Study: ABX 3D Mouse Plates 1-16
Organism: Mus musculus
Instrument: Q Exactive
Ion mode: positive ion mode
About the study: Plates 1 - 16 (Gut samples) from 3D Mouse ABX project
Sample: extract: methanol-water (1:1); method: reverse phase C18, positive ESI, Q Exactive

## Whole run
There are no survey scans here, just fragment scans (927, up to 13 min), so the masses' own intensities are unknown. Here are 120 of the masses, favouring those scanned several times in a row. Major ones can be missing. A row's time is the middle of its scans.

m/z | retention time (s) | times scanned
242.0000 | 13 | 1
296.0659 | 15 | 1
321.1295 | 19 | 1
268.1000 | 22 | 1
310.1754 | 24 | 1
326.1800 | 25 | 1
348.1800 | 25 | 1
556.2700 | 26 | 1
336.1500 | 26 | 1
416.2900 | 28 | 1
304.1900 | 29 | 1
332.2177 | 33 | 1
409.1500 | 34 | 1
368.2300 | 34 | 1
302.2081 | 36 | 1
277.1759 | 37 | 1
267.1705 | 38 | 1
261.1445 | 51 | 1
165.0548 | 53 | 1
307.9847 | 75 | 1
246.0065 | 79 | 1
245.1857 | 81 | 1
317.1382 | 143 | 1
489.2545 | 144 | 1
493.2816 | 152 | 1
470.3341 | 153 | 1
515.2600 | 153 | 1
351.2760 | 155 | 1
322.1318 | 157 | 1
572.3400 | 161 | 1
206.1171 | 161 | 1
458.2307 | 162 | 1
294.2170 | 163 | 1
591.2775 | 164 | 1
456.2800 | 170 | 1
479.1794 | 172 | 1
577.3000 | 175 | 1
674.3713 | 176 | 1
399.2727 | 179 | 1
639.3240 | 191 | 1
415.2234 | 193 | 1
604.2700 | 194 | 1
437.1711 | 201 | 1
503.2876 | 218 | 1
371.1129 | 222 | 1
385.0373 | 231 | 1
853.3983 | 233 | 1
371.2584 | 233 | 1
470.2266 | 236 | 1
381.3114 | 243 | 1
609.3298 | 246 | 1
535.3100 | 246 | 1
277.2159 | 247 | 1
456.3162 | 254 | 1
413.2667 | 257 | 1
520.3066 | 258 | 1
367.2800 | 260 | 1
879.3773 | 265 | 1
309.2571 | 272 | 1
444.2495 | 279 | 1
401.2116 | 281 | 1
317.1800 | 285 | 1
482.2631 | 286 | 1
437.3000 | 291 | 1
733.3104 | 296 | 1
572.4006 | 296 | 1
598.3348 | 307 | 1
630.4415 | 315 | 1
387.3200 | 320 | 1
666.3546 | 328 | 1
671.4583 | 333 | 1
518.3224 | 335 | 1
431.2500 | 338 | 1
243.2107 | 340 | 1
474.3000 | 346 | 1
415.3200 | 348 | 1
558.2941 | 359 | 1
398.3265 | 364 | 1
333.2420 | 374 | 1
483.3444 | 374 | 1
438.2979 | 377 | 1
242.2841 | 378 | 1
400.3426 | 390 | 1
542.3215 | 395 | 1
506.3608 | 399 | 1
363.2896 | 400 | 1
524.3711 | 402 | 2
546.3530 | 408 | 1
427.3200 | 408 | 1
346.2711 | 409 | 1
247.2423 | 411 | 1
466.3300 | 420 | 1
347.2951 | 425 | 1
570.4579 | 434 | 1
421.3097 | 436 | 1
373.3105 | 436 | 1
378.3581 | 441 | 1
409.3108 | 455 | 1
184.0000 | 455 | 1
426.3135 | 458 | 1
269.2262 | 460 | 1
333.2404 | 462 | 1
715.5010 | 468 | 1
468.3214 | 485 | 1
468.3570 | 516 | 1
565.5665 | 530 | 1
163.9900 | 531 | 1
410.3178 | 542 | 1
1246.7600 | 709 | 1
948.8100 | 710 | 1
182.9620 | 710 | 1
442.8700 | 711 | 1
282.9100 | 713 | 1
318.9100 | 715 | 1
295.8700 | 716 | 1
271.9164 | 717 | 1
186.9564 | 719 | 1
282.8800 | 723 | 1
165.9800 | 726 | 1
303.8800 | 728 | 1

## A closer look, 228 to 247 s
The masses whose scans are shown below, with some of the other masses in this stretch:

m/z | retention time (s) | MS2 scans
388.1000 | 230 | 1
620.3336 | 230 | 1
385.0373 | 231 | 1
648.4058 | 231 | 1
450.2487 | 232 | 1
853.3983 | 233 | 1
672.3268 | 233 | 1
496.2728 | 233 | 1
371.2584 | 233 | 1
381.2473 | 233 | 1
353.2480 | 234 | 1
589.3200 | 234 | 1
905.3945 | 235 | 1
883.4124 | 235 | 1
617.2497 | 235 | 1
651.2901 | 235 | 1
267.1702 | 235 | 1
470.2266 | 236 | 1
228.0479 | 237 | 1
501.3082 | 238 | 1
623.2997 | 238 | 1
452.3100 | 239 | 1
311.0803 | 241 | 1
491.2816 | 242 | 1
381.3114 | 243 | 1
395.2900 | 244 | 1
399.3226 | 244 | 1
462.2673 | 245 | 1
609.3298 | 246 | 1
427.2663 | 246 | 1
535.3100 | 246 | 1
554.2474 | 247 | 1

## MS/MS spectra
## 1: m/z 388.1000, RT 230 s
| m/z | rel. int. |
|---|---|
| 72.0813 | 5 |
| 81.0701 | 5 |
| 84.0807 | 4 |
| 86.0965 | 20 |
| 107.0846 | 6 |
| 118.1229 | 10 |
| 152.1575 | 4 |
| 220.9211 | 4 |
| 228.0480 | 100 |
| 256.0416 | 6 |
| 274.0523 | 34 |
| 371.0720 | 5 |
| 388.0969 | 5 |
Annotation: By mass alone: 118.1229 C6H16NO+, 86.0965 C5H12N+, 72.0813 C4H10N+. Possible markers: 86.0965 (leucine or isoleucine immonium). Tentative formulas, best first: C12H23NO11P+ 0.74; C15H22N3O5S2+ 0.17. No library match.

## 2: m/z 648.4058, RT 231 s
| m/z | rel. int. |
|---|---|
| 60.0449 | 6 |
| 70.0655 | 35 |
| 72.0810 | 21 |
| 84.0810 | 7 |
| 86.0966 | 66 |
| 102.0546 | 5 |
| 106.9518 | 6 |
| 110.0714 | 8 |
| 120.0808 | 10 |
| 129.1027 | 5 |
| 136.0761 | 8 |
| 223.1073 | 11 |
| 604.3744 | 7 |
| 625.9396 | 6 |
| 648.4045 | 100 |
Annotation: C30H55N7NaO7+; most likely C30H55N7O7 as [M+Na]+. No structure assigned. Class: Carboxylic acids and derivatives. This ion alone may not settle the call.
Peak assignments:
- 648.4045: C30H55N7NaO7+ (precursor)
- 223.1073: C11H15N2O3+
- 136.0761: C8H10NO+
- 129.1027: C6H13N2O+
- 120.0808: C8H10N+
- 110.0714: C5H8N3+
- 102.0546: C4H8NO2+
- 86.0966: C5H12N+
- 84.0810: C5H10N+
- 72.0810: C4H10N+
- 70.0655: C4H8N+
- 60.0449: C2H6NO+

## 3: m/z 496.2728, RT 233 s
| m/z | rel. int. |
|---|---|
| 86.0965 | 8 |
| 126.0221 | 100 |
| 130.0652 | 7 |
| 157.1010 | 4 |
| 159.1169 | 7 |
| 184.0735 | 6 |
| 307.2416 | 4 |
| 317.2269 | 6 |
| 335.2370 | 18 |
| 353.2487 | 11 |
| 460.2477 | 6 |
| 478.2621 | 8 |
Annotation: C26H42NO6S+; most likely C26H41NO6S as [M+H]+. No structure assigned. Class: Steroids and steroid derivatives.
Peak assignments:
- 478.2621: C26H40NO5S+
- 353.2487: C24H33O2+
- 335.2370: C24H31O+
- 317.2269: C24H29+
- 307.2416: C23H31+
- 159.1169: C12H15+
- 157.1010: C12H13+
- 130.0652: C9H8N+
- 126.0221: C2H8NO3S+
- 86.0965: C5H12N+

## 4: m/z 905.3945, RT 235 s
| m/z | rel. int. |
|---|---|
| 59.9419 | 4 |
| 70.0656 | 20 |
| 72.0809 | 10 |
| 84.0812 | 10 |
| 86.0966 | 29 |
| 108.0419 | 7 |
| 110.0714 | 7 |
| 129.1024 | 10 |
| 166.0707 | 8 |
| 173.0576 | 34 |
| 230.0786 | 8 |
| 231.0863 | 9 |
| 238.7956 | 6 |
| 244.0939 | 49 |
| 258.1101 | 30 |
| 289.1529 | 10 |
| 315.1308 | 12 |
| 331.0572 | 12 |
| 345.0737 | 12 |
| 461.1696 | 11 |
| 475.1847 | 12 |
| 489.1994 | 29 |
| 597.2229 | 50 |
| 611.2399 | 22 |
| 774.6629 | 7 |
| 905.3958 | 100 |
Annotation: By mass alone: 129.1024 C6H13N2O+, 110.0714 C5H8N3+, 86.0966 C5H12N+, 84.0812 C5H10N+, 72.0809 C4H10N+, 70.0656 C4H8N+. Possible markers: 86.0966 (leucine or isoleucine immonium), 84.0812 (lysine or pipecolate immonium), 70.0656 (proline immonium). No confident formula. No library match.

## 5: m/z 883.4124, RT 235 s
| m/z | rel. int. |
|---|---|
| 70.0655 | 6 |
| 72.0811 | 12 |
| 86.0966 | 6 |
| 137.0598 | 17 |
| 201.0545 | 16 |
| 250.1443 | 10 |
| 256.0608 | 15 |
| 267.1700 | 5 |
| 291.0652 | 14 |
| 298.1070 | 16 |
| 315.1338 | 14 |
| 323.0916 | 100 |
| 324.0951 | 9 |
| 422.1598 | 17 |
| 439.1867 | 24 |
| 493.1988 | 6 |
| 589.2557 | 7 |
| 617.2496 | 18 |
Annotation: By mass alone: 86.0966 C5H12N+, 72.0811 C4H10N+, 70.0655 C4H8N+. No confident formula. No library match.

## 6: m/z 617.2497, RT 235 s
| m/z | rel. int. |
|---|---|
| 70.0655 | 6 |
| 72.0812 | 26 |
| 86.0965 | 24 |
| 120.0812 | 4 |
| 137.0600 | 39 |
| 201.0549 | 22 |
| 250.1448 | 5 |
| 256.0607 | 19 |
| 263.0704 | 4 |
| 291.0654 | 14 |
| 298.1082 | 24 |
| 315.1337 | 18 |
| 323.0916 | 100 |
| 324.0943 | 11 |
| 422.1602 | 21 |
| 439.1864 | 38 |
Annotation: By mass alone: 86.0965 C5H12N+, 72.0812 C4H10N+, 70.0655 C4H8N+. Possible markers: 86.0965 (leucine or isoleucine immonium). Tentative formulas, best first: C34H37N2O9+ 0.20. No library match.

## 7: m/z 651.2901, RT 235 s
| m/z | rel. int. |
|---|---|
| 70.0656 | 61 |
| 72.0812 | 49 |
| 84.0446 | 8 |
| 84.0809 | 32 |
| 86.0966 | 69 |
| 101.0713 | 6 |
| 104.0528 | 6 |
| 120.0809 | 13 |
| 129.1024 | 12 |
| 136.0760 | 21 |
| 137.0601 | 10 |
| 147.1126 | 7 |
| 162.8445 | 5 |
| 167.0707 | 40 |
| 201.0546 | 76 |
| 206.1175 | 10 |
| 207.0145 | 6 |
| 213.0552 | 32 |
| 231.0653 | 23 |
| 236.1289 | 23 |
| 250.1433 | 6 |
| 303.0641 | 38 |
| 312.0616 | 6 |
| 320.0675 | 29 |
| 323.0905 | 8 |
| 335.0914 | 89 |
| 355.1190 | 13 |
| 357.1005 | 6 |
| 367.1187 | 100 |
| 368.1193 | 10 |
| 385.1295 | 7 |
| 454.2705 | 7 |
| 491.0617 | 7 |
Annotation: Tentative composition C35H43N2O10+.
Peak assignments:
- 385.1295: C21H21O7+
- 367.1187: C21H19O6+
- 355.1190: C20H19O6+
- 335.0914: C20H15O5+
- 323.0905: C19H15O5+
- 320.0675: C19H12O5+•
- 250.1433: C14H20NO3+
- 236.1289: C13H18NO3+
- 231.0653: C13H11O4+
- 213.0552: C13H9O3+
- 207.0145: C6H7O8+
- 206.1175: C12H16NO2+
- 201.0546: C12H9O3+
- 167.0707: C9H11O3+
- 147.1126: C6H15N2O2+
- 137.0601: C8H9O2+
- 136.0760: C8H10NO+
- 129.1024: C6H13N2O+
- 120.0809: C8H10N+
- 101.0713: C4H9N2O+
- 86.0966: C5H12N+
- 84.0809: C5H10N+
- 84.0446: C4H6NO+
- 72.0812: C4H10N+
- 70.0656: C4H8N+

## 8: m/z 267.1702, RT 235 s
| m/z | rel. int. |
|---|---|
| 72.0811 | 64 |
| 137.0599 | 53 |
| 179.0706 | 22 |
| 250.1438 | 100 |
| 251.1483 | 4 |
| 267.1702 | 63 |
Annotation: [M+H]+ of C14H22N2O3; a weak lead is COc1cc(CCC(=O)NCCCCN)ccc1O or something close to it. Class: Phenols.
Peak assignments:
- 267.1702: C14H23N2O3+ (precursor)
- 250.1438: C14H20NO3+
- 179.0706: C10H11O3+
- 137.0599: C8H9O2+
- 72.0811: C4H10N+
Ranked candidates for C14H22N2O3 [M+H]+:
- 0.45 COc1cc(CCC(=O)NCCCCN)ccc1O
- 0.55 something else

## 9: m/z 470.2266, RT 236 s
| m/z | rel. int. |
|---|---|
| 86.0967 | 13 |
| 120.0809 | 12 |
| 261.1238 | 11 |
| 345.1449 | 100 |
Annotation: Tentative composition C23H33N3NaO6+. This ion alone may not settle the call.
Peak assignments:
- 261.1238: C14H17N2O3+
- 120.0809: C8H10N+
- 86.0967: C5H12N+

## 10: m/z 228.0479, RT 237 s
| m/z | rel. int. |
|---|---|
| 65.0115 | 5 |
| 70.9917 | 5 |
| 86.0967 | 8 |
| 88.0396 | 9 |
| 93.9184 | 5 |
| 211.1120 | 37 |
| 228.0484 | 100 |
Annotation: Tentative composition C13H10NOS+. This scan alone may not settle the call.

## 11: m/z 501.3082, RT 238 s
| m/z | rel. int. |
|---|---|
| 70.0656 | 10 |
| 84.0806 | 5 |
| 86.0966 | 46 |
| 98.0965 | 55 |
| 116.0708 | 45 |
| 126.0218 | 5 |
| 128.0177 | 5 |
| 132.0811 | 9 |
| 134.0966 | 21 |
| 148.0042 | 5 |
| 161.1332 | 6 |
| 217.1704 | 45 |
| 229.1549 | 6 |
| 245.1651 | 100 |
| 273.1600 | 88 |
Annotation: By mass alone: 161.1332 C12H17+, 134.0966 C9H12N+, 132.0811 C9H10N+, 116.0708 C5H10NO2+, 98.0965 C6H12N+, 86.0966 C5H12N+, 84.0806 C5H10N+, 70.0656 C4H8N+. Possible markers: 86.0966 (leucine or isoleucine immonium). No confident formula. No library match.

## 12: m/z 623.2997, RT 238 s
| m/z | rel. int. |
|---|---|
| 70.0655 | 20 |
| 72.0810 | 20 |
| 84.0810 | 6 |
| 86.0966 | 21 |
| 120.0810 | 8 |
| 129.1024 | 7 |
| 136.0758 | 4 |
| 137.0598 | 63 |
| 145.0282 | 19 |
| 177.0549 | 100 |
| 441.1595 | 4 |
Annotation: By mass alone: 129.1024 C6H13N2O+, 120.0810 C8H10N+, 86.0966 C5H12N+, 84.0810 C5H10N+, 72.0810 C4H10N+, 70.0655 C4H8N+. Possible markers: 86.0966 (leucine or isoleucine immonium), 70.0655 (proline immonium). Tentative formulas, best first: C31H47N2O9S+ 0.16. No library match.

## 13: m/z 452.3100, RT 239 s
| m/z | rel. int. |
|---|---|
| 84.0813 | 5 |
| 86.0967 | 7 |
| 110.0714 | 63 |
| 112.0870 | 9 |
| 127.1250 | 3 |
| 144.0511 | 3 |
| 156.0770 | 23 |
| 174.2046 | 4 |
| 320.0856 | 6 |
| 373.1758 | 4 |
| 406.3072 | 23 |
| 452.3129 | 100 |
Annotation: C24H42N3O5+; most likely C24H41N3O5 as [M+H]+. No structure assigned. Class: Carboxylic acids and derivatives.
Peak assignments:
- 452.3129: C24H42N3O5+ (precursor)
- 406.3072: C23H40N3O3+
- 156.0770: C6H10N3O2+
- 112.0870: C5H10N3+
- 110.0714: C5H8N3+
- 86.0967: C5H12N+
- 84.0813: C5H10N+
Ranked candidates for C24H41N3O5 [M+H]+:
- 0.12 O=C(O)CCCCCCCCCCCCCCCCC(=O)NC(Cc1cnc[nH]1)C(=O)O (in silico)
- 0.04 O=C(CCCCCCCC1OC1CCCCCCCCO)NC(Cc1cnc[nH]1)C(=O)O (in silico)
- 0.84 something else

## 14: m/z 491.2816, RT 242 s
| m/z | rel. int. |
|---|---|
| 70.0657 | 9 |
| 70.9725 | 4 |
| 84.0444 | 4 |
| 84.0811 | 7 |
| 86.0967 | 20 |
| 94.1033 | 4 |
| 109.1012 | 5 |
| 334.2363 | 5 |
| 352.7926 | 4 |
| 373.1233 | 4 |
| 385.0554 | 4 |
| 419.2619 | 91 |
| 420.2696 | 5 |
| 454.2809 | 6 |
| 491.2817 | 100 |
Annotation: By mass alone: 109.1012 C8H13+, 86.0967 C5H12N+, 84.0811 C5H10N+, 70.0657 C4H8N+. Possible markers: 86.0967 (leucine or isoleucine immonium). No confident formula. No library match.

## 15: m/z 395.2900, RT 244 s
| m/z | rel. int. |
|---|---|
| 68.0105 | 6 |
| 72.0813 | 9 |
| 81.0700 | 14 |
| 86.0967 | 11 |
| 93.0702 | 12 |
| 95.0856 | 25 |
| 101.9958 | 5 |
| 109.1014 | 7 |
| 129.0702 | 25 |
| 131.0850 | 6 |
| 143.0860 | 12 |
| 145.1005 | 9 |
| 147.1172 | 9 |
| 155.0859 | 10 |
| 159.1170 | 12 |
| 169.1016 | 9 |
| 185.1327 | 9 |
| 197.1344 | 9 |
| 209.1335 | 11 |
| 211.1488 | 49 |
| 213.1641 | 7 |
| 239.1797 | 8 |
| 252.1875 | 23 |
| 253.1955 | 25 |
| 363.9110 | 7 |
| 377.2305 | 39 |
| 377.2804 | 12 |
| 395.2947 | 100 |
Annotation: Mass differences fit H2O to 377.2804. By mass alone: 169.1016 C13H13+, 159.1170 C12H15+, 155.0859 C12H11+, 147.1172 C11H15+, 143.0860 C11H11+, 131.0850 C10H11+, 129.0702 C10H9+, 109.1014 C8H13+, 95.0856 C7H11+, 93.0702 C7H9+, 86.0967 C5H12N+, 81.0700 C6H9+, 72.0813 C4H10N+. Possible markers: 86.0967 (leucine or isoleucine immonium). No confident formula. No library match.

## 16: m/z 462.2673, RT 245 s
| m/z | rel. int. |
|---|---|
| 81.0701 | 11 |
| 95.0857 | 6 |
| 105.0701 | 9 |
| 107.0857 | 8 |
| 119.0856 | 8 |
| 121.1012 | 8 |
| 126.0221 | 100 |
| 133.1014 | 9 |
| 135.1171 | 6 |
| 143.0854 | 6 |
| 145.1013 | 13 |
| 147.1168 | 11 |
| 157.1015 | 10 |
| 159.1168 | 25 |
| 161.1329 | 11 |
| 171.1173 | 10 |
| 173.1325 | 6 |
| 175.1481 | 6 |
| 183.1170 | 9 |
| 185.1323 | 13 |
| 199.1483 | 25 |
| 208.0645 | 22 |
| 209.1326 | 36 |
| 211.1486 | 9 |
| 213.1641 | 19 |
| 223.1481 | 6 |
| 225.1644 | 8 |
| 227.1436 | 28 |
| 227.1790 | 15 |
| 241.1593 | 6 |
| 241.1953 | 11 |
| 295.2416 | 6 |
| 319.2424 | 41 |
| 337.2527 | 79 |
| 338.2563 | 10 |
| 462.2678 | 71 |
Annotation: Tentative composition C26H40NO4S+.
Peak assignments:
- 462.2678: C26H40NO4S+ (precursor)
- 337.2527: C24H33O+
- 319.2424: C24H31+
- 295.2416: C22H31+
- 241.1953: C18H25+
- 241.1593: C17H21O+
- 227.1790: C17H23+
- 227.1436: C16H19O+
- 225.1644: C17H21+
- 223.1481: C17H19+
- 213.1641: C16H21+
- 211.1486: C16H19+
- 209.1326: C16H17+
- 208.0645: C7H14NO4S+
- 199.1483: C15H19+
- 185.1323: C14H17+
- 183.1170: C14H15+
- 175.1481: C13H19+
- 173.1325: C13H17+
- 171.1173: C13H15+
- 161.1329: C12H17+
- 159.1168: C12H15+
- 157.1015: C12H13+
- 147.1168: C11H15+
- 145.1013: C11H13+
- 143.0854: C11H11+
- 135.1171: C10H15+
- 133.1014: C10H13+
- 126.0221: C2H8NO3S+
- 121.1012: C9H13+
- 119.0856: C9H11+
- 107.0857: C8H11+
- 105.0701: C8H9+
- 95.0857: C7H11+
- 81.0701: C6H9+

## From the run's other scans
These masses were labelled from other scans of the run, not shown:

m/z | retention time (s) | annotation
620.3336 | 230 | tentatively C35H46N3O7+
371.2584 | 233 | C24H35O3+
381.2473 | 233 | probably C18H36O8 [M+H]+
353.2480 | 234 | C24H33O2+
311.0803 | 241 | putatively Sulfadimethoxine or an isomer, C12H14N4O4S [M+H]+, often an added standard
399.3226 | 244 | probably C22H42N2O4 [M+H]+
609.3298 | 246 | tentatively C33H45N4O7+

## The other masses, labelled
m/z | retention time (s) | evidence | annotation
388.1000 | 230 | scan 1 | unlabelled
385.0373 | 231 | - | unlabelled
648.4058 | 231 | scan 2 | probably C30H55N7O7 [M+Na]+
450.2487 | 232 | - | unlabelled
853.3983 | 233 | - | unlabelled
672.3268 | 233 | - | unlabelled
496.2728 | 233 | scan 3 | probably C26H41NO6S [M+H]+
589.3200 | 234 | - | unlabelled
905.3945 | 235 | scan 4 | unlabelled
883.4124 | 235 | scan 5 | unlabelled
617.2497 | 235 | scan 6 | unlabelled
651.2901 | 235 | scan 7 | tentatively C35H43N2O10+
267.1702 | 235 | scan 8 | tentatively COc1cc(CCC(=O)NCCCCN)ccc1O or an isomer, C14H22N2O3 [M+H]+
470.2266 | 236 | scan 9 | tentatively C23H33N3NaO6+
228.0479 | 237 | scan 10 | tentatively C13H10NOS+
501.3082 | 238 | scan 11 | unlabelled
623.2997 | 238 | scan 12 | unlabelled
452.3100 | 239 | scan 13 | probably C24H41N3O5 [M+H]+
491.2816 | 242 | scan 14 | unlabelled
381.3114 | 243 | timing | probably [M+H-H2O]+ of the molecule that gives 399.3226 (C22H42N2O4)
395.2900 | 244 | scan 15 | unlabelled
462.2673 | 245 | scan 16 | tentatively C26H40NO4S+
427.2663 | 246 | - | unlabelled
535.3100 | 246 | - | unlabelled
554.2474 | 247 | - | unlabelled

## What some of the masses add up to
- At 244 s, 2 masses probably come from one molecule, C22H42N2O4: 399.3226 [M+H]+ and 381.3114 [M+H-H2O]+.